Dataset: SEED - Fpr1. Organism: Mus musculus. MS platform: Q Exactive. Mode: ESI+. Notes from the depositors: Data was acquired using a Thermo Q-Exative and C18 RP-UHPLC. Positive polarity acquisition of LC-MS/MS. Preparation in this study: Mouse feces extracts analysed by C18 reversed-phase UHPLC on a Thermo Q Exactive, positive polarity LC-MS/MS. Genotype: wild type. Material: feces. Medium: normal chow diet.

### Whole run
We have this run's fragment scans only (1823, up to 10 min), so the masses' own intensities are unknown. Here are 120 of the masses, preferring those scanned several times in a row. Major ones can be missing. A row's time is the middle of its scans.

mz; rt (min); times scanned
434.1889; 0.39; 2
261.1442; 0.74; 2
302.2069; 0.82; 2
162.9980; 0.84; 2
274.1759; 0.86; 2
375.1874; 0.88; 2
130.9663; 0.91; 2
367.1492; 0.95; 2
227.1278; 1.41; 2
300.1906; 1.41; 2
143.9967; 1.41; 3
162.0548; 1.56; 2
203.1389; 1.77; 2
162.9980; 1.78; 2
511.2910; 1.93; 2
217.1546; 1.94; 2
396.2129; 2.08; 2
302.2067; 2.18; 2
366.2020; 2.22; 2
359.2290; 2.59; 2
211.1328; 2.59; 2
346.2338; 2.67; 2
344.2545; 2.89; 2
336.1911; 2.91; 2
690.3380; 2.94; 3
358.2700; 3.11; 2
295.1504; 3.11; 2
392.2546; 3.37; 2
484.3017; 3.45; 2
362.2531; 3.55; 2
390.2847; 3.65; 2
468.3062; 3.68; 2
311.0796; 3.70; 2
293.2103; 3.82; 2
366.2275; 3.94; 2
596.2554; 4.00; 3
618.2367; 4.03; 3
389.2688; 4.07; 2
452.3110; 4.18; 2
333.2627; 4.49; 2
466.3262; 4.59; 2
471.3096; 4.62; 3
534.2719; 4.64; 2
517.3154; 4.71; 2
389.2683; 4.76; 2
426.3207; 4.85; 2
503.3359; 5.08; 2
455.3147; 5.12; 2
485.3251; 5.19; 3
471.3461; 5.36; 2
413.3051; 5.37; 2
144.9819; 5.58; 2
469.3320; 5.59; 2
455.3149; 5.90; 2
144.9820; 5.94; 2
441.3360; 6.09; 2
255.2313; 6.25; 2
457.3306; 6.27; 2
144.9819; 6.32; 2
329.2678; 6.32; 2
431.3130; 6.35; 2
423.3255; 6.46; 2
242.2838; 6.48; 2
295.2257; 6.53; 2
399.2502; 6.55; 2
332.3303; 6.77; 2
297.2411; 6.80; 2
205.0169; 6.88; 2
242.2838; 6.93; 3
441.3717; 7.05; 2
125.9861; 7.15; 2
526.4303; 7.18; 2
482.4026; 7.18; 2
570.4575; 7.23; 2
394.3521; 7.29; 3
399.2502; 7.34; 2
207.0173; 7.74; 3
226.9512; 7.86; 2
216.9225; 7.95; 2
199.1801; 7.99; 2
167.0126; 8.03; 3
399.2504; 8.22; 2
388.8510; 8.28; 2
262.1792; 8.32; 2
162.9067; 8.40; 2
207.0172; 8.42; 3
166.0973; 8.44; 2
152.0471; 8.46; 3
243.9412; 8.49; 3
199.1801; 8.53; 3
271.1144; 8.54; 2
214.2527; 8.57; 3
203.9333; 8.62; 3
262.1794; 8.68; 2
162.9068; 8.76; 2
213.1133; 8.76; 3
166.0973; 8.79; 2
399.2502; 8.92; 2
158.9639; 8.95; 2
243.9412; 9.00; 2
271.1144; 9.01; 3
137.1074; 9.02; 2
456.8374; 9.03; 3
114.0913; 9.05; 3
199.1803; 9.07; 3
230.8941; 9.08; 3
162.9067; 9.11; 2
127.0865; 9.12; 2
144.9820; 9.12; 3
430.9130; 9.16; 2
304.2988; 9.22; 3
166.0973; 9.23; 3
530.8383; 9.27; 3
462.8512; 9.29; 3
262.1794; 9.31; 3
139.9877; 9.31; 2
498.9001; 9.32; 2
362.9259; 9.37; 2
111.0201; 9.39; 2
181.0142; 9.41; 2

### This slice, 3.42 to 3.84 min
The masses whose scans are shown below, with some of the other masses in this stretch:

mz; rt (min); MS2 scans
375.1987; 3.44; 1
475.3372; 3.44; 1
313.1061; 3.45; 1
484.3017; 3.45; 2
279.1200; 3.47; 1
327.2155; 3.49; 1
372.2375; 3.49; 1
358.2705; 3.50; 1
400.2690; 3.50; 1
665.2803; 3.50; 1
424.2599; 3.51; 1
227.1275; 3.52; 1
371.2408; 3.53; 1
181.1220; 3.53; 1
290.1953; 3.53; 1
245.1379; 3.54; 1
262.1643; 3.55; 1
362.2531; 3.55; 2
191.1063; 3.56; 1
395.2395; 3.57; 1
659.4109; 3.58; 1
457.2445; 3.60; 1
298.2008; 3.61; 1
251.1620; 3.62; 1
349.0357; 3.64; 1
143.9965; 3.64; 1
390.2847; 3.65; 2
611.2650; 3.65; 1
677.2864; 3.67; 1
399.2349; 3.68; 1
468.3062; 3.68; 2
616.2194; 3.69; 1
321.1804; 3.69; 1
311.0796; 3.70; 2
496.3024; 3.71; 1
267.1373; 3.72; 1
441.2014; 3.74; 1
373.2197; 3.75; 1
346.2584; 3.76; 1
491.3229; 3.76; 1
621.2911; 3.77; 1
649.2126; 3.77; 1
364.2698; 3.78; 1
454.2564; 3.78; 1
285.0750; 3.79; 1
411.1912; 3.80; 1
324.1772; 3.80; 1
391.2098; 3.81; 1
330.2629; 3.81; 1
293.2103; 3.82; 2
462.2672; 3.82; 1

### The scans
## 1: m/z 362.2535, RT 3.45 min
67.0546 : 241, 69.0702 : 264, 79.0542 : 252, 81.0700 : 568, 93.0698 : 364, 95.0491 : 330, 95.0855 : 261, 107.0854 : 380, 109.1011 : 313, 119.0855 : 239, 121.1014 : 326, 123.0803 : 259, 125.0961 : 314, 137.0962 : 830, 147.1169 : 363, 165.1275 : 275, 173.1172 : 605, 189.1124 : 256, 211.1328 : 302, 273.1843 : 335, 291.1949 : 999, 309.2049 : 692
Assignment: Composition C18H36NO6+; not identified further.
Peak formulas, by exact mass:
- m/z 67.0546 C5H7+
- m/z 69.0702 C5H9+
- m/z 79.0542 C6H7+
- m/z 81.0700 C6H9+
- m/z 93.0698 C7H9+
- m/z 95.0491 C6H7O+
- m/z 95.0855 C7H11+
- m/z 107.0854 C8H11+
- m/z 109.1011 C8H13+
- m/z 119.0855 C9H11+
- m/z 121.1014 C9H13+
- m/z 123.0803 C8H11O+
- m/z 125.0961 C8H13O+
- m/z 137.0962 C9H13O+
- m/z 147.1169 C11H15+
- m/z 165.1275 C11H17O+
- m/z 173.1172 C9H17O3+ (C9H19NO3 lost)
- m/z 189.1124 C9H17O4+ (C9H19NO2 lost)
- m/z 273.1843 C18H25O2+
- m/z 291.1949 C18H27O3+
- m/z 309.2049 C18H29O4+ (2 H2O + NH3 lost)

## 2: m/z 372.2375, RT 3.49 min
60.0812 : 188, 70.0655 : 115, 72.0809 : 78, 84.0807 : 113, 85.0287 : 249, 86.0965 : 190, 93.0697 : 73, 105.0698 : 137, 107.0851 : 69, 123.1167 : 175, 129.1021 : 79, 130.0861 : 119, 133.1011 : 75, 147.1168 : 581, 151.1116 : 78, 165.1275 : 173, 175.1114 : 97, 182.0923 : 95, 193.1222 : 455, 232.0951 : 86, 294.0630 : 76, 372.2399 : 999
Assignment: acylcarnitine; CAR 12:2;O2; C19H33NO6; [M+H]+.
Peak formulas, by exact mass:
- m/z 60.0812 C3H10N+
- m/z 70.0655 C4H8N+
- m/z 72.0809 C4H10N+
- m/z 84.0807 C5H10N+
- m/z 85.0287 C4H5O2+
- m/z 86.0965 C5H12N+
- m/z 93.0697 C7H9+
- m/z 105.0698 C8H9+
- m/z 107.0851 C8H11+
- m/z 123.1167 C9H15+
- m/z 130.0861 C6H12NO2+
- m/z 133.1011 C10H13+
- m/z 147.1168 C11H15+
- m/z 151.1116 C10H15O+
- m/z 165.1275 C11H17O+
- m/z 175.1114 C12H15O+
- m/z 193.1222 C12H17O2+ (C7H17NO4 lost)
- m/z 372.2399 C19H34NO6+ precursor

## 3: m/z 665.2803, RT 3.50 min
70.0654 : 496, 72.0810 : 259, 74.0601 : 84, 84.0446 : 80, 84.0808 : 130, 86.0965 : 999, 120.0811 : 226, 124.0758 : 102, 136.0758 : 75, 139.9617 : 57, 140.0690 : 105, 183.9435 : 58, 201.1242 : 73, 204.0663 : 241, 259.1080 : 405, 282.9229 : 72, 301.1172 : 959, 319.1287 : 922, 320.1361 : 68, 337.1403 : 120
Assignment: Best ion formula, uncertain: C34H41N4O10+.
Peak formulas, by exact mass:
- m/z 70.0654 C4H8N+
- m/z 72.0810 C4H10N+
- m/z 74.0601 C3H8NO+
- m/z 84.0446 C4H6NO+
- m/z 84.0808 C5H10N+
- m/z 86.0965 C5H12N+
- m/z 120.0811 C8H10N+
- m/z 124.0758 C7H10NO+
- m/z 136.0758 C8H10NO+
- m/z 140.0690 C5H8N4O+•
- m/z 201.1242 C9H17N2O3+
- m/z 204.0663 C11H10NO3+
- m/z 259.1080 C14H15N2O3+
- m/z 301.1172 C16H17N2O4+
- m/z 319.1287 C16H19N2O5+
- m/z 337.1403 C16H21N2O6+

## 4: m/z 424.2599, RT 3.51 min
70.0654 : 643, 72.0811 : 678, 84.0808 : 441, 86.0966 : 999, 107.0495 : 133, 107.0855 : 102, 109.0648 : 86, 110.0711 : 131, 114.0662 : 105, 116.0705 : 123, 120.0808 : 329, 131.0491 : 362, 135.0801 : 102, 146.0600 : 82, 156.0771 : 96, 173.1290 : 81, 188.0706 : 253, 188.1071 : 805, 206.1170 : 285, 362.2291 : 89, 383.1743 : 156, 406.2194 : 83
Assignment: Low-mass fragments fit 120.0808 C8H10N+, 116.0705 C5H10NO2+, 110.0711 C5H8N3+, 109.0648 C7H9O+, 107.0855 C8H11+, 107.0495 C7H7O+, 86.0966 C5H12N+, 84.0808 C5H10N+, 72.0811 C4H10N+, 70.0654 C4H8N+. Often a marker: 120.0808 (phenylalanine immonium), 86.0966 (leucine or isoleucine immonium), 84.0808 (lysine or pipecolate immonium); isomers are possible. Candidate ion formulas, none certain: C25H34N3O3+ 0.13.

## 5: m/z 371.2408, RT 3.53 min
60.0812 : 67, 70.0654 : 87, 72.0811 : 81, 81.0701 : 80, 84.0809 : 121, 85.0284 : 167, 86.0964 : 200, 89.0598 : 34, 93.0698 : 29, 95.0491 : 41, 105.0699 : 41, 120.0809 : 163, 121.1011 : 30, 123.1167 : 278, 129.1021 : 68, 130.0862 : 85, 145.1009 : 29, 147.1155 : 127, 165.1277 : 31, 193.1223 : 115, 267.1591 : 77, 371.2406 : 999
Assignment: Low-mass fragments fit 165.1277 C11H17O+, 145.1009 C11H13+, 130.0862 C6H12NO2+, 123.1167 C9H15+, 121.1011 C9H13+, 120.0809 C8H10N+, 105.0699 C8H9+, 95.0491 C6H7O+, 93.0698 C7H9+, 89.0598 C4H9O2+, 86.0964 C5H12N+, 85.0284 C4H5O2+, 84.0809 C5H10N+, 81.0701 C6H9+, 72.0811 C4H10N+, 70.0654 C4H8N+, 60.0812 C3H10N+. Often a marker: 120.0809 (phenylalanine immonium), 86.0964 (leucine or isoleucine immonium), 85.0284 (the acylcarnitine marker); isomers are possible.

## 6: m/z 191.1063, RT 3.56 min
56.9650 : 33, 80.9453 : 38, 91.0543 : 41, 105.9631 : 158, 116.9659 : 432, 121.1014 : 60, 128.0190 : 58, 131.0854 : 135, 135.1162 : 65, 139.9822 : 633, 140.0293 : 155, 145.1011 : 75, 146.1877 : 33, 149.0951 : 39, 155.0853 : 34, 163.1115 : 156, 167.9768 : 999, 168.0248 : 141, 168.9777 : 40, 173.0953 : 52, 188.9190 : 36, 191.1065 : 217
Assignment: Composition C12H15O2+; not identified further. This scan alone may not settle the call. Much of the strong signal is not assigned to this ion.

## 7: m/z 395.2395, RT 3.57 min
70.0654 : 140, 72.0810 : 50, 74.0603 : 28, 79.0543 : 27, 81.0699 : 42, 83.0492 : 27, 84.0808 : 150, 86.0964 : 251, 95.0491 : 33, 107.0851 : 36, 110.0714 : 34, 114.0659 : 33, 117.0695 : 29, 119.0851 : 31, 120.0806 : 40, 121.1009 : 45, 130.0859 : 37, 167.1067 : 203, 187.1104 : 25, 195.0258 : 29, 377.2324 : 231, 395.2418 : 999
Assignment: Low-mass fragments fit 121.1009 C9H13+, 120.0806 C8H10N+, 119.0851 C9H11+, 117.0695 C9H9+, 114.0659 C4H8N3O+, 107.0851 C8H11+, 95.0491 C6H7O+, 86.0964 C5H12N+, 84.0808 C5H10N+, 83.0492 C5H7O+, 81.0699 C6H9+, 79.0543 C6H7+, 74.0603 C3H8NO+, 72.0810 C4H10N+, 70.0654 C4H8N+. Often a marker: 120.0806 (phenylalanine immonium), 86.0964 (leucine or isoleucine immonium), 84.0808 (lysine or pipecolate immonium); isomers are possible.

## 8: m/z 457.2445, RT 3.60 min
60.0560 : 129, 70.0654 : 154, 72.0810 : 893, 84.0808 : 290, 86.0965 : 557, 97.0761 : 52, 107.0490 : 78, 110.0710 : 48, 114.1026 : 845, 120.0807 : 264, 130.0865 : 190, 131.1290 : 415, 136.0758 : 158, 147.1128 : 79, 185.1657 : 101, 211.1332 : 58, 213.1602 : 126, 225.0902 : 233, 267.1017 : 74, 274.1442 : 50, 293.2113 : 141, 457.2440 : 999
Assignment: Candidate ion formulas, none certain: C24H33N4O5+ 0.60. If right, neutral C24H32N4O5, [M+H]+. Under C24H33N4O5+: assigned ions: 293.2113 C18H29O3+, 274.1442 C16H20NO3+, 267.1017 C17H15O3+, 225.0902 C15H13O2+, 213.1602 C11H21N2O2+, 211.1332 C12H19O3+, 185.1657 C10H21N2O+, 147.1128 C6H15N2O2+, 136.0758 C8H10NO+, 131.1290 C5H15N4+, 130.0865 C6H12NO2+, 120.0807 C8H10N+, 114.1026 C5H12N3+, 110.0710 C5H8N3+, 107.0490 C7H7O+, 97.0761 C5H9N2+, 86.0965 C5H12N+, 84.0808 C5H10N+, 72.0810 C4H10N+, 70.0654 C4H8N+.

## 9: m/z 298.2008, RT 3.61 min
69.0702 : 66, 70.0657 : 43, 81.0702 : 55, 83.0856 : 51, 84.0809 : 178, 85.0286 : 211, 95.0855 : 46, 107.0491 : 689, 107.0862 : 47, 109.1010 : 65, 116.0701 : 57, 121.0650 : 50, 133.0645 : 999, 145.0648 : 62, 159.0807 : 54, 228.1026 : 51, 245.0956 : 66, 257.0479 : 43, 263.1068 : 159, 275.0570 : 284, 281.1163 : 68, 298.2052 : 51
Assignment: Best ion formula, uncertain: C16H28NO4+. This ion alone may not settle the call.
Peak formulas, by exact mass:
- m/z 69.0702 C5H9+
- m/z 70.0657 C4H8N+
- m/z 81.0702 C6H9+
- m/z 83.0856 C6H11+
- m/z 84.0809 C5H10N+
- m/z 85.0286 C4H5O2+
- m/z 95.0855 C7H11+
- m/z 107.0491 C7H7O+ (C9H21NO3 lost)
- m/z 107.0862 C8H11+ (C8H17NO4 lost)
- m/z 109.1010 C8H13+ (C8H15NO4 lost)
- m/z 116.0701 C5H10NO2+ (C11H18O2 lost)
- m/z 121.0650 C8H9O+ (C8H19NO3 lost)
- m/z 133.0645 C9H9O+
- m/z 145.0648 C10H9O+
- m/z 159.0807 C11H11O+

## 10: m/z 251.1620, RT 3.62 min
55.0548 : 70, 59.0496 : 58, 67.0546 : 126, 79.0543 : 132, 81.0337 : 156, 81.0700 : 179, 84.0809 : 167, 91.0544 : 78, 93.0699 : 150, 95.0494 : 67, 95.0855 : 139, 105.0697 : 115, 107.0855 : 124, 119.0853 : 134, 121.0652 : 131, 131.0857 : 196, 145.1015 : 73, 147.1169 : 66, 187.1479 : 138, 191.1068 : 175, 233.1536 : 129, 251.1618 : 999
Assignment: Low-mass fragments fit 119.0853 C9H11+, 105.0697 C8H9+, 95.0855 C7H11+, 84.0809 C5H10N+, 81.0700 C6H9+, 67.0546 C5H7+, 59.0496 C3H7O+, 55.0548 C4H7+. Often a marker: 84.0809 (lysine or pipecolate immonium); isomers are possible.

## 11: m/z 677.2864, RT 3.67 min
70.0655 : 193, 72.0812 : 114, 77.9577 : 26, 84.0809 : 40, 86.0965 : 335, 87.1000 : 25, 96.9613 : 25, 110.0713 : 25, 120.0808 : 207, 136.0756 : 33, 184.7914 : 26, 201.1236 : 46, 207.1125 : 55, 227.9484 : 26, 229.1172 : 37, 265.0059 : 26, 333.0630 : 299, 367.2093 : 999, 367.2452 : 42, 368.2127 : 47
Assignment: Low-mass fragments fit 120.0808 C8H10N+, 86.0965 C5H12N+, 72.0812 C4H10N+, 70.0655 C4H8N+. Often a marker: 120.0808 (phenylalanine immonium), 86.0965 (leucine or isoleucine immonium), 70.0655 (proline immonium); isomers are possible.

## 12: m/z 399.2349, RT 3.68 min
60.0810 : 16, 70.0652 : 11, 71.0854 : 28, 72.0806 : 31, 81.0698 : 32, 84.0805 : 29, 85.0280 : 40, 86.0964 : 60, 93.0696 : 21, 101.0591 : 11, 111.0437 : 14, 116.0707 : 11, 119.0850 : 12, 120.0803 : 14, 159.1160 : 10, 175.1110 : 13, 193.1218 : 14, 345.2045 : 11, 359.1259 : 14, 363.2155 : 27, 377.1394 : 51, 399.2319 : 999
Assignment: Mass differences fit 2 H2O to 363.2155, 3 H2O to 345.2045. Low-mass fragments fit 159.1160 C12H15+, 120.0803 C8H10N+, 119.0850 C9H11+, 116.0707 C5H10NO2+, 93.0696 C7H9+, 86.0964 C5H12N+, 85.0280 C4H5O2+, 84.0805 C5H10N+, 81.0698 C6H9+, 72.0806 C4H10N+, 71.0854 C5H11+, 70.0652 C4H8N+, 60.0810 C3H10N+. Often a marker: 120.0803 (phenylalanine immonium), 86.0964 (leucine or isoleucine immonium), 85.0280 (the acylcarnitine marker); isomers are possible.

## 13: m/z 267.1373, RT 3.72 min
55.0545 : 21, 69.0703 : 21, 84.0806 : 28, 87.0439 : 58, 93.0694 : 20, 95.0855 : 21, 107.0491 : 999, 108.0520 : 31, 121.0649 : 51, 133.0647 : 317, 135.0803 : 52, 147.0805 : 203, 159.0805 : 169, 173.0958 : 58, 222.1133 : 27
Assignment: Likely formula C18H18O2 ([M+H]+, ion C18H19O2+).
Peak formulas, by exact mass:
- m/z 87.0439 C4H7O2+ (C14H12 lost)
- m/z 107.0491 C7H7O+ (C11H12O lost)
- m/z 121.0649 C8H9O+ (C10H10O lost)
- m/z 133.0647 C9H9O+ (C9H10O lost)
- m/z 135.0803 C9H11O+ (C9H8O lost)
- m/z 147.0805 C10H11O+ (C8H8O lost)
- m/z 159.0805 C11H11O+ (C7H8O lost)
- m/z 173.0958 C12H13O+ (C6H6O lost)
Ranked candidates for C18H18O2 [M+H]+:
- 4b,5,6,10b,11,12-hexahydrochrysene-2,8-diol, Oc1ccc2c(c1)CCC1c3ccc(O)cc3CCC21, p=0.08
- Oc1ccc2c(c1)CCC1(C2)Cc2ccc(O)cc2C1, p=0.05
- Oc1ccc2c(c1)CC1(CC2)Cc2ccc(O)cc2C1, p=0.04
- not listed, p=0.83

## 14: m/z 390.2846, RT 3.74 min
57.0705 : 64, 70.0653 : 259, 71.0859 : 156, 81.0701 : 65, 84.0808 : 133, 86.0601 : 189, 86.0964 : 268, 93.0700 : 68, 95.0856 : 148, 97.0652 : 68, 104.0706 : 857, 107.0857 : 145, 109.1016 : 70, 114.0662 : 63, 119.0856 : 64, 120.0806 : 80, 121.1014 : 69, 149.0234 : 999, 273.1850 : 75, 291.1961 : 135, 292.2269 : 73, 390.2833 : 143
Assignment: Low-mass fragments fit 121.1014 C9H13+, 120.0806 C8H10N+, 119.0856 C9H11+, 114.0662 C4H8N3O+, 109.1016 C8H13+, 107.0857 C8H11+, 104.0706 C4H10NO2+, 97.0652 C6H9O+, 95.0856 C7H11+, 93.0700 C7H9+, 86.0964 C5H12N+, 86.0601 C4H8NO+, 84.0808 C5H10N+, 81.0701 C6H9+, 71.0859 C5H11+, 70.0653 C4H8N+, 57.0705 C4H9+. Often a marker: 86.0964 (leucine or isoleucine immonium), 70.0653 (proline immonium); isomers are possible.

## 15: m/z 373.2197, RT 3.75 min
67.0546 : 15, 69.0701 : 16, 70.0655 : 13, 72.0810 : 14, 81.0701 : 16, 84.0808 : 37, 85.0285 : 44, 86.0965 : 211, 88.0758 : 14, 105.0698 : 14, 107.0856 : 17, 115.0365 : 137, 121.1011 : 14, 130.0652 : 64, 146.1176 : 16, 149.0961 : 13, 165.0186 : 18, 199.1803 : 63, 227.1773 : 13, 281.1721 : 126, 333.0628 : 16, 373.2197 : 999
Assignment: Low-mass fragments fit 149.0961 C10H13O+, 146.1176 C7H16NO2+, 130.0652 C9H8N+, 121.1011 C9H13+, 107.0856 C8H11+, 105.0698 C8H9+, 88.0758 C4H10NO+, 86.0965 C5H12N+, 85.0285 C4H5O2+, 84.0808 C5H10N+, 81.0701 C6H9+, 72.0810 C4H10N+, 70.0655 C4H8N+, 69.0701 C5H9+, 67.0546 C5H7+. Often a marker: 130.0652 (indole methylene), 86.0965 (leucine or isoleucine immonium), 84.0808 (lysine or pipecolate immonium); isomers are possible.

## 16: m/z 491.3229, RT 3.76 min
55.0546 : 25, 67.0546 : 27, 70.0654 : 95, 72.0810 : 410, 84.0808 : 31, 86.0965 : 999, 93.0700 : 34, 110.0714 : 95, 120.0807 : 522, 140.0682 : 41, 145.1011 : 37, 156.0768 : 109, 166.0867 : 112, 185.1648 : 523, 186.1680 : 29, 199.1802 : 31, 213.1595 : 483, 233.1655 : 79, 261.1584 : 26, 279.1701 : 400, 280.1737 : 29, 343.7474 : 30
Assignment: Tentatively CC(C)CC(N)C(=O)NC(CC(C)C)C(=O)NC(C(=O)NC(Cc1ccccc1)C(=O)O)C(C)C or a related isomer (C26H42N4O5, [M+H]+). Likely class: Polypeptides.
Peak formulas, by exact mass:
- m/z 70.0654 C4H8N+
- m/z 72.0810 C4H10N+
- m/z 86.0965 C5H12N+
- m/z 110.0714 C5H8N3+
- m/z 120.0807 C8H10N+
- m/z 156.0768 C6H10N3O2+
- m/z 166.0867 C9H12NO2+
- m/z 185.1648 C10H21N2O+
- m/z 213.1595 C11H21N2O2+
- m/z 233.1655 C14H21N2O+
- m/z 279.1701 C15H23N2O3+

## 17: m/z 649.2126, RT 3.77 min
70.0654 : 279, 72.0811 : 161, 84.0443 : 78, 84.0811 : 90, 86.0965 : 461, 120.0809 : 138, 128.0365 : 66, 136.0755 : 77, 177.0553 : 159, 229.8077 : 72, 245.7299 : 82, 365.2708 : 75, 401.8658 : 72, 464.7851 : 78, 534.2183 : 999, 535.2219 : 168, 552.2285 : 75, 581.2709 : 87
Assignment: Low-mass fragments fit 120.0809 C8H10N+, 86.0965 C5H12N+, 84.0811 C5H10N+, 84.0443 C4H6NO+, 72.0811 C4H10N+, 70.0654 C4H8N+. Often a marker: 86.0965 (leucine or isoleucine immonium), 70.0654 (proline immonium); isomers are possible.

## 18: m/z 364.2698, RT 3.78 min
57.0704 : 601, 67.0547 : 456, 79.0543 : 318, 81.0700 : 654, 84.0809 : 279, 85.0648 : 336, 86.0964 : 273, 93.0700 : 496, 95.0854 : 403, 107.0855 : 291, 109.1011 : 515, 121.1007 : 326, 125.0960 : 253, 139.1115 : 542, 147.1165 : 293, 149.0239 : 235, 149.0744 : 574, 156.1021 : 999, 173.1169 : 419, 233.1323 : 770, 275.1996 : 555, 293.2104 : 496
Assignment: Best ion formula, uncertain: C18H38NO6+. This ion alone may not settle the call.
Peak formulas, by exact mass:
- m/z 57.0704 C4H9+
- m/z 67.0547 C5H7+
- m/z 79.0543 C6H7+
- m/z 81.0700 C6H9+
- m/z 84.0809 C5H10N+
- m/z 85.0648 C5H9O+
- m/z 86.0964 C5H12N+
- m/z 93.0700 C7H9+
- m/z 95.0854 C7H11+
- m/z 107.0855 C8H11+
- m/z 109.1011 C8H13+
- m/z 121.1007 C9H13+
- m/z 125.0960 C8H13O+
- m/z 139.1115 C9H15O+
- m/z 147.1165 C11H15+
- m/z 156.1021 C8H14NO2+
- m/z 173.1169 C9H17O3+ (C9H21NO3 lost)
- m/z 275.1996 C18H27O2+
- m/z 293.2104 C18H29O3+

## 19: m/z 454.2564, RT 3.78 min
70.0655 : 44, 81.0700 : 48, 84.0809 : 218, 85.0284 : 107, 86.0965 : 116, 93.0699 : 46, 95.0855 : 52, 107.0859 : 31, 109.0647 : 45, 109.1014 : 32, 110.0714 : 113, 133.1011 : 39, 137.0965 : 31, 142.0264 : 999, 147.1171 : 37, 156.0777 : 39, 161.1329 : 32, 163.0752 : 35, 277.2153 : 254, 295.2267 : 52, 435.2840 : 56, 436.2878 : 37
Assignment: Low-mass fragments fit 95.0855 C7H11+, 86.0965 C5H12N+, 85.0284 C4H5O2+, 84.0809 C5H10N+. Often a marker: 84.0809 (lysine or pipecolate immonium); isomers are possible. Candidate ion formulas, none certain: C27H36NO5+ 0.09.

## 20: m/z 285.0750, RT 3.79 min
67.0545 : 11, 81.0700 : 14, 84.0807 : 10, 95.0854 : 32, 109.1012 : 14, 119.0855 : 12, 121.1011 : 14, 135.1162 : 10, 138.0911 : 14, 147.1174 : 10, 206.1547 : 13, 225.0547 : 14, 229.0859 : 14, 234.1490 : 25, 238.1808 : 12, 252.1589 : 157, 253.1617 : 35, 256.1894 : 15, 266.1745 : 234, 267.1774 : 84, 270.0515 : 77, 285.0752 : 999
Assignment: Low-mass fragments fit 95.0854 C7H11+, 81.0700 C6H9+.

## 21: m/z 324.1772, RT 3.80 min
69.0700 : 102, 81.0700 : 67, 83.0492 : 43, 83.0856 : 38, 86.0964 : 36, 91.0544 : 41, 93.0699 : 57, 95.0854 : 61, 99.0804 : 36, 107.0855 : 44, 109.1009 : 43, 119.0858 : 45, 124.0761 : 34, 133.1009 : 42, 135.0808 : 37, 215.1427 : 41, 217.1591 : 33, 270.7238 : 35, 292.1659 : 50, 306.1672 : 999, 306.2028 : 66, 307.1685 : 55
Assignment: Best ion formula, uncertain: C15H27NNaO5+.
Peak formulas, by exact mass:
- m/z 69.0700 C5H9+
- m/z 81.0700 C6H9+
- m/z 83.0492 C5H7O+
- m/z 91.0544 C7H7+
- m/z 93.0699 C7H9+
- m/z 95.0854 C7H11+
- m/z 107.0855 C8H11+
- m/z 109.1009 C8H13+
- m/z 119.0858 C9H11+
- m/z 133.1009 C10H13+
- m/z 306.1672 C15H25NNaO4+ (H2O lost)

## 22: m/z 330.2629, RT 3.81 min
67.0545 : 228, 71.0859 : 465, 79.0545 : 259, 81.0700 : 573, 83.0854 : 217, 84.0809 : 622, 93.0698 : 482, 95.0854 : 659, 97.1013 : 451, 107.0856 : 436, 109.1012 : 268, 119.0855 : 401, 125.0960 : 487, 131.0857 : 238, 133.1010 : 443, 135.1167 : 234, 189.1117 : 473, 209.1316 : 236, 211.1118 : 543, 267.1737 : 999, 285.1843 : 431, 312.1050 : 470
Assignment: Best ion formula, uncertain: C18H36NO4+.
Peak formulas, by exact mass:
- m/z 67.0545 C5H7+
- m/z 71.0859 C5H11+
- m/z 79.0545 C6H7+
- m/z 81.0700 C6H9+
- m/z 83.0854 C6H11+
- m/z 84.0809 C5H10N+
- m/z 93.0698 C7H9+
- m/z 95.0854 C7H11+
- m/z 97.1013 C7H13+
- m/z 107.0856 C8H11+
- m/z 109.1012 C8H13+
- m/z 119.0855 C9H11+
- m/z 125.0960 C8H13O+
- m/z 131.0857 C10H11+
- m/z 133.1010 C10H13+
- m/z 135.1167 C10H15+
- m/z 189.1117 C9H17O4+ (C9H19N lost)

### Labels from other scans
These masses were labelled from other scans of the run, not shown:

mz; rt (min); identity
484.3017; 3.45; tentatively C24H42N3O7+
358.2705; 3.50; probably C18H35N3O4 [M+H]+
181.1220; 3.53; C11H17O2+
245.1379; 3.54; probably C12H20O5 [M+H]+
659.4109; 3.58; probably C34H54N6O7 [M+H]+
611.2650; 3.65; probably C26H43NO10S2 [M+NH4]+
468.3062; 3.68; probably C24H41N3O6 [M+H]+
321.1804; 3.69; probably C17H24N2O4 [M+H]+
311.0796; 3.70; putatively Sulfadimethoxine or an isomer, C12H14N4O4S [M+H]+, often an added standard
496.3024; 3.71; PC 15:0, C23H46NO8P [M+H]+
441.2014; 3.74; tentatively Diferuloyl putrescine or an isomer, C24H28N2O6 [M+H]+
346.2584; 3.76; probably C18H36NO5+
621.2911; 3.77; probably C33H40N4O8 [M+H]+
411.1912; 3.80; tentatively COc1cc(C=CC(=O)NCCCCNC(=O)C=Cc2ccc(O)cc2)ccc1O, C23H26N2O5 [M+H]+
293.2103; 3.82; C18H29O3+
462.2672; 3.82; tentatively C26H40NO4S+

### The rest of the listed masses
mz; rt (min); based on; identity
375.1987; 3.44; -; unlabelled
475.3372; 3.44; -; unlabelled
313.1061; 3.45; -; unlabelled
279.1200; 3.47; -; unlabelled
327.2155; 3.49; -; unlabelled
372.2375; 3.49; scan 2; CAR 12:2;O2, C19H33NO6 [M+H]+
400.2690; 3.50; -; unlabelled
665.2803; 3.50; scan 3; tentatively C34H41N4O10+
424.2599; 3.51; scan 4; unlabelled
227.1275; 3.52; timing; probably [M+H-H2O]+ of the molecule that gives 245.1379 (C12H20O5)
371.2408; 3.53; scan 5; unlabelled
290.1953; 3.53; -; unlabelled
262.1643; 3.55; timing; probably [M+NH4]+ of the molecule that gives 245.1379 (C12H20O5)
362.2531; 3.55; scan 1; C18H36NO6+
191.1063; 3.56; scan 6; probably C12H15O2+ (the spectrum may be mixed)
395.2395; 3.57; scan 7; unlabelled
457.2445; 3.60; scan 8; unlabelled
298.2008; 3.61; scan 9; tentatively C16H28NO4+
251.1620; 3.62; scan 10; unlabelled
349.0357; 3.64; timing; probably [M+K]+ of the molecule that gives 311.0796 (putatively Sulfadimethoxine or an isomer), often an added standard
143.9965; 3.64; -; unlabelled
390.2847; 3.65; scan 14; unlabelled
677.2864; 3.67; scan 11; unlabelled
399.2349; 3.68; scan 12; unlabelled
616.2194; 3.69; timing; probably [M+Na]+ of the molecule that gives 611.2650 (C26H43NO10S2)
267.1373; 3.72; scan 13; probably C18H18O2 [M+H]+
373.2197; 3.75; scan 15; unlabelled
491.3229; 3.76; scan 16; tentatively CC(C)CC(N)C(=O)NC(CC(C)C)C(=O)NC(C(=O)NC(Cc1ccccc1)C(=O)O)C(C)C or an isomer, C26H42N4O5 [M+H]+
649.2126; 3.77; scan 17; unlabelled
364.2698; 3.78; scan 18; tentatively C18H38NO6+
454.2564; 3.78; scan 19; unlabelled
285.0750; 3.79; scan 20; unlabelled
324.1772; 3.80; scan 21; tentatively C15H27NNaO5+
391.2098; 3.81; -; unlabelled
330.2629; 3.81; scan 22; tentatively C18H36NO4+

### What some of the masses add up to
- At 3.54 min, 3 masses probably come from one molecule, C12H20O5: 245.1379 [M+H]+, 262.1643 [M+NH4]+ and 227.1275 [M+H-H2O]+.
- At 3.65 min, 2 masses probably come from one molecule, C26H43NO10S2: 611.2650 [M+NH4]+ and 616.2194 [M+Na]+.
- At 3.70 min, 2 masses probably come from one molecule, putatively Sulfadimethoxine or an isomer (C12H14N4O4S), often an added standard: 311.0796 [M+H]+ and 349.0357 [M+K]+.